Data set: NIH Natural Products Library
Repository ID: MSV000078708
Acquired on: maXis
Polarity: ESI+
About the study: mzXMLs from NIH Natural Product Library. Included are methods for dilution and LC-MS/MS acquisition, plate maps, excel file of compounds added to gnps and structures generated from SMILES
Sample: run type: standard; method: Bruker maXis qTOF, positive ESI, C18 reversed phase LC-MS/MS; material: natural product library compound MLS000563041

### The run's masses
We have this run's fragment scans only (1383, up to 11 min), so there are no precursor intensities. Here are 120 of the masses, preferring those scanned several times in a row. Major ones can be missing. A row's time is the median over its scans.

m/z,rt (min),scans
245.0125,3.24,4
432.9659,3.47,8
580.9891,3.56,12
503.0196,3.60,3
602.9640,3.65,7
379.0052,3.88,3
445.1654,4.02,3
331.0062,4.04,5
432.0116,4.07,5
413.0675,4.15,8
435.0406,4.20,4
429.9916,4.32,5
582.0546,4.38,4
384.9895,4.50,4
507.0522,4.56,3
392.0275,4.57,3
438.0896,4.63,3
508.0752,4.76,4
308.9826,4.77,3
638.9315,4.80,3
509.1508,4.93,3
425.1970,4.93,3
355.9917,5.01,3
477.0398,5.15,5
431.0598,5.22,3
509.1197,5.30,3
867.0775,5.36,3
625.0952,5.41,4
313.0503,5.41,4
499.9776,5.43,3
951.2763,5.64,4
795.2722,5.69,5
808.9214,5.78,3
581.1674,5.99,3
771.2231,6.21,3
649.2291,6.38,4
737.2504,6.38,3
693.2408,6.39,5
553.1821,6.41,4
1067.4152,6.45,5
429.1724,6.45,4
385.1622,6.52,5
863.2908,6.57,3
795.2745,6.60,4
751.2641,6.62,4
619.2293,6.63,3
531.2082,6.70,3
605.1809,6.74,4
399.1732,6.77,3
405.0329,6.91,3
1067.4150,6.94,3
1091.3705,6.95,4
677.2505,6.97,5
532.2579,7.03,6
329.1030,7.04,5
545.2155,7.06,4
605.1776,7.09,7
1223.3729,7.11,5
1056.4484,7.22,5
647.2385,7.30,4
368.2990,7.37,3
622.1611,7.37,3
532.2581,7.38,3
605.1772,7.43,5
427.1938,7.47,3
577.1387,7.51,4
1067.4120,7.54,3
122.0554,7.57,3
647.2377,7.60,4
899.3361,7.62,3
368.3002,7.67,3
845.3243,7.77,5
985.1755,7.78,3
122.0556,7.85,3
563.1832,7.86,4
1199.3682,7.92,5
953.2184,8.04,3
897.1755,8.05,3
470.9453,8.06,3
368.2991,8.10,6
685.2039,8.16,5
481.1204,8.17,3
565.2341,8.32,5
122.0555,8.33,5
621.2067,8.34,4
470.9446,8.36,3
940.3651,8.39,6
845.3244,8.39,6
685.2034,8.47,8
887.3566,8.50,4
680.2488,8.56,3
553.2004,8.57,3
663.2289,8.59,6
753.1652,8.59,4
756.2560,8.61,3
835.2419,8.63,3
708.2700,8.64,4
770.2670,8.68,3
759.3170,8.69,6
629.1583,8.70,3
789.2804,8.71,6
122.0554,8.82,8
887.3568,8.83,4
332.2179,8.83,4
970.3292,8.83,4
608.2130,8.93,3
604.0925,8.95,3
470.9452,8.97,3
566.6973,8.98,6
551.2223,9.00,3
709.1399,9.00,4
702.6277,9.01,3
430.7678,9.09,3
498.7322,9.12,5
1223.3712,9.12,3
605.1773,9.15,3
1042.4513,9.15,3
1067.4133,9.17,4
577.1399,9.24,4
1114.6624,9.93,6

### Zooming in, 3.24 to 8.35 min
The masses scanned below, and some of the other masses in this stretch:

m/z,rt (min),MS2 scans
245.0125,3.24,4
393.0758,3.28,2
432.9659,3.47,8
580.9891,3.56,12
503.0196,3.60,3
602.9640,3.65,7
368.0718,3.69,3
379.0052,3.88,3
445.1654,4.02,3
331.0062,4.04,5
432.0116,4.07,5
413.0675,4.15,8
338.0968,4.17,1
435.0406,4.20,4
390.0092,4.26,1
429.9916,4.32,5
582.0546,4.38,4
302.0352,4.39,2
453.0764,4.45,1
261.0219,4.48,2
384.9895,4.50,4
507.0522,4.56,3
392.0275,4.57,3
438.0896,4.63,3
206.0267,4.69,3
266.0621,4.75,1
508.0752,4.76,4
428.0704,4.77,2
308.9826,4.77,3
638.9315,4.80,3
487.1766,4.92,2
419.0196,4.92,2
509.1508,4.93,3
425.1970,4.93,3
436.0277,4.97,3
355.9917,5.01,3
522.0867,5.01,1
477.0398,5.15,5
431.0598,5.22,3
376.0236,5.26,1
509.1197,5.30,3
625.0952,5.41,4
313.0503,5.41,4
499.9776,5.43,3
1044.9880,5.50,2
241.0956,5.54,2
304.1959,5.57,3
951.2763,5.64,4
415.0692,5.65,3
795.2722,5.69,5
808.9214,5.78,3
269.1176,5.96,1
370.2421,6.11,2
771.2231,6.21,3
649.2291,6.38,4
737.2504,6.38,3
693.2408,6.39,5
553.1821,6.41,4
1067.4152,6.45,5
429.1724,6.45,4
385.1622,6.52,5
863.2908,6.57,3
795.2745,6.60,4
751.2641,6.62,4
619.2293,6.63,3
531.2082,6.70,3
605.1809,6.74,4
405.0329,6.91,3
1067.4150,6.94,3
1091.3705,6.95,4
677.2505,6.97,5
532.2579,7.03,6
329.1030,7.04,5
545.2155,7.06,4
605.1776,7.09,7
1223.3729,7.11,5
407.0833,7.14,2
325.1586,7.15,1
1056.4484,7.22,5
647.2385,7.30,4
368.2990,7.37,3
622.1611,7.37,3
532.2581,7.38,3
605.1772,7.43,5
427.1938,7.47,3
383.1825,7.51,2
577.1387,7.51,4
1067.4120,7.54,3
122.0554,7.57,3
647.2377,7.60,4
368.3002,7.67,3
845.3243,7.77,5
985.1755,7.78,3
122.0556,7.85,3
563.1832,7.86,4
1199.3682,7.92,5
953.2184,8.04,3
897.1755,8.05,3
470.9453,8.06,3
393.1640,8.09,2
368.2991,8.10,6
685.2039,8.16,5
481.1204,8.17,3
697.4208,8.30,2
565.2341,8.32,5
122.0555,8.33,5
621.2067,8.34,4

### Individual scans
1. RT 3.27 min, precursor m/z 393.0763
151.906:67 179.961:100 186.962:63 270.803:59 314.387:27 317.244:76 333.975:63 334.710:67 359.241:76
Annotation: Ion formula probably C20H14ClN4O3+. This scan alone may not settle the call.

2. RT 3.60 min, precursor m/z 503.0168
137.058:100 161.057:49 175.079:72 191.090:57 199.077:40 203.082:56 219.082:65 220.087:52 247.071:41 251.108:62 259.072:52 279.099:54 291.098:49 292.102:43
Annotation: Candidate ion formulas, none certain: C12H17N4O14P2+ 0.09.

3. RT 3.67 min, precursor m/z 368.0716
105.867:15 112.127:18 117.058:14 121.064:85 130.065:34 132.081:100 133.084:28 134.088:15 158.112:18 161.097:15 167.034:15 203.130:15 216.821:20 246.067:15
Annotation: Candidate ion formulas, none certain: C15H18N3O4S2+ 0.19.

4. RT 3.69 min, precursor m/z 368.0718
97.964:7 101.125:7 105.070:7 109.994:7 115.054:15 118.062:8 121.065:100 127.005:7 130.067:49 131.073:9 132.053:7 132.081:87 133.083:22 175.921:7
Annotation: Not annotated.

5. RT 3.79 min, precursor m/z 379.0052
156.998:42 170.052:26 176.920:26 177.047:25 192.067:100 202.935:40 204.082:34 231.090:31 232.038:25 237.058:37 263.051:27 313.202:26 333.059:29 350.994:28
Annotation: Candidate ion formulas, none certain: C17H13Cl2N2O2S+ 0.18.

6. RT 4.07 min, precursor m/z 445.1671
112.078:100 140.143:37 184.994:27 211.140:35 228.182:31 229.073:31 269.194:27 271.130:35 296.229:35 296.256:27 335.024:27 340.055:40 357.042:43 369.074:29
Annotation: Low-mass fragments fit 140.143 C9H18N+, 112.078 C6H10NO+.

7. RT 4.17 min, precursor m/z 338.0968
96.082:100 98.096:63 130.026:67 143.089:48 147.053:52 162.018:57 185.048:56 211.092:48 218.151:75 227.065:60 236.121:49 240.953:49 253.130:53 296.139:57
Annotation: Low-mass fragments fit 98.096 C6H12N+, 96.082 C6H10N+.

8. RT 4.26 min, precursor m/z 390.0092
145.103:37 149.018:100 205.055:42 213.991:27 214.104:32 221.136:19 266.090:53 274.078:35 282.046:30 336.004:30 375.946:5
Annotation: Candidate ion formulas, none certain: C15H14FKN3O2S2+ 0.82. The first would be C15H14FN3O2S2 as [M+K]+. Assuming C15H14FKN3O2S2+: fragments: 266.090 C15H12N3O2+, 205.055 C9H11FKN2+.

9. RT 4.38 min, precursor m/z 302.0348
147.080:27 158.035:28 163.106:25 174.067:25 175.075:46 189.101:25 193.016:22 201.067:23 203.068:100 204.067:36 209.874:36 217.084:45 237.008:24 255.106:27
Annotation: Candidate ion formulas, none certain: C11H13ClN3O3S+ 0.17.

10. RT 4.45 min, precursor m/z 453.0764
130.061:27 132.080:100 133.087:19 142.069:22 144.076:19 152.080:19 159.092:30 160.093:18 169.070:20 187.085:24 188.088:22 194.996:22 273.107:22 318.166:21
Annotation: Candidate ion formulas, none certain: C17H23ClKN4O4S+ 0.31.

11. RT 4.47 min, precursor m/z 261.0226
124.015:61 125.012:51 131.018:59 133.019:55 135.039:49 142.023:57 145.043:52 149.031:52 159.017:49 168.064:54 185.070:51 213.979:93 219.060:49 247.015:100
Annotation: Possibly a dimer of the ion at 131.018.

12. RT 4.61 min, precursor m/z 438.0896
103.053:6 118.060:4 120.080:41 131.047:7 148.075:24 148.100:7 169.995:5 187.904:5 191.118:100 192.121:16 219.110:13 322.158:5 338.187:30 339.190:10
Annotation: No annotation.

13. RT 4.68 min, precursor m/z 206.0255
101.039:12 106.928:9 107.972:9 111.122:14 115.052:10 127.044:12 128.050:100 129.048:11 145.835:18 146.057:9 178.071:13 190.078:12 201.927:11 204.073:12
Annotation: Ion formula probably C10H8NO2S+. This scan alone may not settle the call.

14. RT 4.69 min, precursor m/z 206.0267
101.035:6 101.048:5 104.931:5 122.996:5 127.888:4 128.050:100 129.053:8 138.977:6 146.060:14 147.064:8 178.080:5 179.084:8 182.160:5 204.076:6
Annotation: Candidate ion formulas, none certain: C10H8NO2S+ 0.14.

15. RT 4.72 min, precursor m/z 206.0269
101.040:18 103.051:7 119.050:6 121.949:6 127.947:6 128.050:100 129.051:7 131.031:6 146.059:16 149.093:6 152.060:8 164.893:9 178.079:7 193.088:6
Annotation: Candidate ion formulas, none certain: C10H8NO2S+ 0.25.

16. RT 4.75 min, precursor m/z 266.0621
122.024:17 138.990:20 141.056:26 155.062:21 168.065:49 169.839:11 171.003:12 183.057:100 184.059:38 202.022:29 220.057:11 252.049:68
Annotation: Candidate ion formulas, none certain: C8H16N3O3S2+ 0.18. Neutral losses: CH2O2 to 220.057.

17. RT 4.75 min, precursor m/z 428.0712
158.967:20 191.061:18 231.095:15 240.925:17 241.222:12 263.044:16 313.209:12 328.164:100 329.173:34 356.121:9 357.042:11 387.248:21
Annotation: Ion formula probably C20H18N3O4S2+. Another ion of the same compound would help confirm this. Much of the strong signal is not assigned to this ion.

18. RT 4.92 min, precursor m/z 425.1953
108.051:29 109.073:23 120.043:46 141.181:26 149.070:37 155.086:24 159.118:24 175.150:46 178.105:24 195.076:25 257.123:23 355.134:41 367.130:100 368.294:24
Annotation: No annotation.

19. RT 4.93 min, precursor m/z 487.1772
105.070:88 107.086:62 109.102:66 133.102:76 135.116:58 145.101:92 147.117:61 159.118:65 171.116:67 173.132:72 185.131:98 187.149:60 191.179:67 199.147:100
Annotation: Candidate ion formulas, none certain: C22H31O12+ 0.18.

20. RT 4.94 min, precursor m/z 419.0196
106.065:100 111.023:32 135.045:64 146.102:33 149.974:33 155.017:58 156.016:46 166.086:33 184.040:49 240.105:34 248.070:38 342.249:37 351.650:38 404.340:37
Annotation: Assigned ions: 248.070 C16H10NO2+, 184.040 C11H6NO2+, 135.045 C8H7O2+, 106.065 C7H8N+. Ion formula probably C19H13Cl2N2O5+.

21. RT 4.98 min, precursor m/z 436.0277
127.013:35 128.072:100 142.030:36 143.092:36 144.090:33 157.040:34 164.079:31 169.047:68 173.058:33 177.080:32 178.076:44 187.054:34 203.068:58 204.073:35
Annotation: Not annotated.

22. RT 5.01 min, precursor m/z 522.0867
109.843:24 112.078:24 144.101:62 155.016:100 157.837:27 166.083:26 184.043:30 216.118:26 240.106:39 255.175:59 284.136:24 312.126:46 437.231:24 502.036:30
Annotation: Candidate ion formulas, none certain: C14H26N3O14P2+ 0.12. Low-mass fragments fit 112.078 C6H10NO+.

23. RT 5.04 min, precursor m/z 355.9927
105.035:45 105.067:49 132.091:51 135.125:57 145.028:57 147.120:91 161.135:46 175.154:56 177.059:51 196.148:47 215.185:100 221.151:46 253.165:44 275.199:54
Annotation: No annotation.

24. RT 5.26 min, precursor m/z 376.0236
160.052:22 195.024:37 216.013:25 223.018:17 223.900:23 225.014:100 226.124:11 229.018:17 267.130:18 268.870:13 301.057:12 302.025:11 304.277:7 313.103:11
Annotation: Candidate ion formulas, none certain: C11H10N3O12+ 0.10. Neutral losses: C2H2O3 to 302.025.

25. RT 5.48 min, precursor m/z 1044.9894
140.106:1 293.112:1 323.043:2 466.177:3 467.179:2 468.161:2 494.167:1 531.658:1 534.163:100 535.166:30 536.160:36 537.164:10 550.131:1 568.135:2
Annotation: Ion formula probably C67H130NO6+. Much of the strong signal is not assigned to this ion.

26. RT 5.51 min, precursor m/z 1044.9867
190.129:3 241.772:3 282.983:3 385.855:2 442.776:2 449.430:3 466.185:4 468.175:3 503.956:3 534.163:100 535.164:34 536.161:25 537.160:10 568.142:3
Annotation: Ion formula probably C67H130NO6+. Much of the strong signal is not assigned to this ion.

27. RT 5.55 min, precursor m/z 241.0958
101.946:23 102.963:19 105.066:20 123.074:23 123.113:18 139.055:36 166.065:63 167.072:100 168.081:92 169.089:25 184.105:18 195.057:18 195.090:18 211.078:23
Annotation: Ion C14H13N2O2+, likely [M+H]+ of C14H12N2O2; structure open.

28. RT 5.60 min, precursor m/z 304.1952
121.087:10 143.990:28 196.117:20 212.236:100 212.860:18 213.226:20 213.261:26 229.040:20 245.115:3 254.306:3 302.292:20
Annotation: Candidate ion formulas, none certain: C15H30NO3S+ 0.14.

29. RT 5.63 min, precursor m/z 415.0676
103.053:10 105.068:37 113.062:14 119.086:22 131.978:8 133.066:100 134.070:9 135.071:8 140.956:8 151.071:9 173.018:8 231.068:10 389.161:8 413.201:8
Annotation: Tentatively Cc1ccc(C(=O)CC(Sc2ccc(Cl)cc2)c2ccc(Cl)cc2)cc1C (C23H20Cl2OS, [M+H]+). This scan alone may not settle the call.
Candidates for C23H20Cl2OS [M+H]+, with the chance of each: Cc1ccc(C(=O)CC(Sc2ccc(Cl)cc2)c2ccc(Cl)cc2)cc1C, p=0.50; other, p=0.50

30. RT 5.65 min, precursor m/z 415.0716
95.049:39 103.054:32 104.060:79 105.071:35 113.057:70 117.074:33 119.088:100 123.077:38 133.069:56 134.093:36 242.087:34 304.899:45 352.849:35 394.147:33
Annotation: Ion formula probably C23H21Cl2OS+. This scan alone may not settle the call. Much of the strong signal is not assigned to this ion.

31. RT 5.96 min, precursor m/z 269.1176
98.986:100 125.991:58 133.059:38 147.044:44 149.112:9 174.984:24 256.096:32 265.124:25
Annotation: Ion formula probably C17H17O3+. This scan alone may not settle the call. Much of the strong signal is not assigned to this ion.

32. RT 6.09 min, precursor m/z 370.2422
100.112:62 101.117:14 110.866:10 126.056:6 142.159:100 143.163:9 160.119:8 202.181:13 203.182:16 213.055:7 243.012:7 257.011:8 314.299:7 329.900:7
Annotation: Candidate ion formulas, none certain: C16H36NO8+ 0.27. Low-mass fragments fit 142.159 C9H20N+, 100.112 C6H14N+.

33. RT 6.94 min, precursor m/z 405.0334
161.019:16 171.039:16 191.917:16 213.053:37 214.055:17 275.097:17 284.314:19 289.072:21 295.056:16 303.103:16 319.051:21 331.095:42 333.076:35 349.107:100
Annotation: Low-mass fragments fit 171.039 C6H7N2O4+.

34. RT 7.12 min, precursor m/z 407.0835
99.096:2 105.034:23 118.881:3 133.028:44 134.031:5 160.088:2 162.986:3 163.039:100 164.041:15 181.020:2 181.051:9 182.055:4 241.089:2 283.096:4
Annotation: Candidate ion formulas, none certain: C17H19N4O4S2+ 0.17.

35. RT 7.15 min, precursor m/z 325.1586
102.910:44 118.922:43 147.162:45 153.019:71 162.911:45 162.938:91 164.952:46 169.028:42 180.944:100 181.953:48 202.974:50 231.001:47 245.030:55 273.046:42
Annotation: Low-mass fragments fit 147.162 C6H19N4+.

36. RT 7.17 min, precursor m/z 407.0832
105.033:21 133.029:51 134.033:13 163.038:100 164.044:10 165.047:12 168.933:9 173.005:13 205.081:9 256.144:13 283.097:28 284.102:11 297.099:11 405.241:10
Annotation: Candidate ion formulas, none certain: C17H19N4O4S2+ 0.14.

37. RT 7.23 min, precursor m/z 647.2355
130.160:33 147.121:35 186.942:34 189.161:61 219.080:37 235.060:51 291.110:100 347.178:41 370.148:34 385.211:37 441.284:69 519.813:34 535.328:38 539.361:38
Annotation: Low-mass fragments fit 130.160 C8H20N+.

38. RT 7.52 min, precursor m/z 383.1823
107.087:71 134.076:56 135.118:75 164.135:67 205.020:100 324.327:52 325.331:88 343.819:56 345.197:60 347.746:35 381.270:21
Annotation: Low-mass fragments fit 135.118 C10H15+, 107.087 C8H11+.

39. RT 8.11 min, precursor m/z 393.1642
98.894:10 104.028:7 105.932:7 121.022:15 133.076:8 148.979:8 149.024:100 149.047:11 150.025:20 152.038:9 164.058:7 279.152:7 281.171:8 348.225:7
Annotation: Ion formula probably C19H25N2O7+. This scan alone may not settle the call.
Candidates for C19H24N2O7 [M+H]+, with the chance of each: O=C(OCCN1CCOCC1)C1CC(O)CN1C(=O)c1ccc2c(c1)OCO2, p=0.29; other, p=0.71

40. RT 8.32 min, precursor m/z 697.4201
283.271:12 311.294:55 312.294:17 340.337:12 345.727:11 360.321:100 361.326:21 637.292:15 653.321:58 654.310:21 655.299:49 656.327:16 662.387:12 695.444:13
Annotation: Neutral losses: H2O + NH3 to 662.387.

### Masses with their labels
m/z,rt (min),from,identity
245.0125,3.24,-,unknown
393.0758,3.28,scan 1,tentatively C20H14ClN4O3+
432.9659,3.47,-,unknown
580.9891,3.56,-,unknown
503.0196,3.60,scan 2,unknown
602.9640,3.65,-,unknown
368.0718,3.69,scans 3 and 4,unknown
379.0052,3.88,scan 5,unknown
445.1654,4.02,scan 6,unknown
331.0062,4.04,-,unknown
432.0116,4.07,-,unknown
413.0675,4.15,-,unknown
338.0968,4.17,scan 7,unknown
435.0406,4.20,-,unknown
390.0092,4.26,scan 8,unknown
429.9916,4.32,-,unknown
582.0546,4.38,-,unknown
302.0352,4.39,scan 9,unknown
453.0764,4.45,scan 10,unknown
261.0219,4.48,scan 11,unknown
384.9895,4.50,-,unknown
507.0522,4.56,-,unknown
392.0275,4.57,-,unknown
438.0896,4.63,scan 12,unknown
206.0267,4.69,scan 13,tentatively C10H8NO2S+
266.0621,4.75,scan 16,unknown
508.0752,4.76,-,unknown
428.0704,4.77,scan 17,tentatively C20H18N3O4S2+ (the spectrum may be mixed)
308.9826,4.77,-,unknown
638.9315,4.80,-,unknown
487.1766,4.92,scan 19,unknown
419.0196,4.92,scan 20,tentatively C19H13Cl2N2O5+
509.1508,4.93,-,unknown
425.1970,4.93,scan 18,unknown
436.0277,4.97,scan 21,unknown
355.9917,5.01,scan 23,unknown
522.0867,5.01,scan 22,unknown
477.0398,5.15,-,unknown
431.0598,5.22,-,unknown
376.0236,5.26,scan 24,unknown
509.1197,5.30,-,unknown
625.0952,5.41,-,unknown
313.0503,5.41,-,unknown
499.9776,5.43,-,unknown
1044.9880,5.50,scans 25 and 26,tentatively C67H130NO6+ (the spectrum may be mixed)
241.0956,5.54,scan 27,probably C14H12N2O2 [M+H]+
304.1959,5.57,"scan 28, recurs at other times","unknown (perhaps background, or a peak's tail)"
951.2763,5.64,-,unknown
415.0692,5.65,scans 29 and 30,"tentatively Cc1ccc(C(=O)CC(Sc2ccc(Cl)cc2)c2ccc(Cl)cc2)cc1C, C23H20Cl2OS [M+H]+"
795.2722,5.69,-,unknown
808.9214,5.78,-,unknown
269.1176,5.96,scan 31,tentatively C17H17O3+ (the spectrum may be mixed)
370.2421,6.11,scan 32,unknown
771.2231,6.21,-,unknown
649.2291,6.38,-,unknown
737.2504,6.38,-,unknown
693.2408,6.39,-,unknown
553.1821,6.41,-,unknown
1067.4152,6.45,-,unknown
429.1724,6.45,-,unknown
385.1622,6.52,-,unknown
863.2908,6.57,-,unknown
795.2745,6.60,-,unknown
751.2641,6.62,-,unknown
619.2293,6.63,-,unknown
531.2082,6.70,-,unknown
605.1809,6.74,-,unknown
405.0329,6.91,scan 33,unknown
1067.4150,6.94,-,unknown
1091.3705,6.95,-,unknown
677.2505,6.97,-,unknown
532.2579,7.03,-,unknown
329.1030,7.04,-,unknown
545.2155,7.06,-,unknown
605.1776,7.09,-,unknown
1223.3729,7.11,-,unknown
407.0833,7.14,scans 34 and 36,unknown
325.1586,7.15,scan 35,unknown
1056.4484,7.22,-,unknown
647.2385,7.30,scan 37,unknown
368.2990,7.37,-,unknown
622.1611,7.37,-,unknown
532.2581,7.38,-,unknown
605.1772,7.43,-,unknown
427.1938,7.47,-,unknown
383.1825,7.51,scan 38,unknown
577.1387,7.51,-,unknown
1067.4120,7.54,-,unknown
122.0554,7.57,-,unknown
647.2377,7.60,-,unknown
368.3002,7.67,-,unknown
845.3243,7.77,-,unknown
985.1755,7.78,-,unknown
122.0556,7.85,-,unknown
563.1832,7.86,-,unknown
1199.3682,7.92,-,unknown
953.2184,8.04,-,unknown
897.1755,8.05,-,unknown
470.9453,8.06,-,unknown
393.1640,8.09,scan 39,tentatively C19H25N2O7+
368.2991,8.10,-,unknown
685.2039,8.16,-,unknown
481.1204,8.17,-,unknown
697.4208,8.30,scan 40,unknown
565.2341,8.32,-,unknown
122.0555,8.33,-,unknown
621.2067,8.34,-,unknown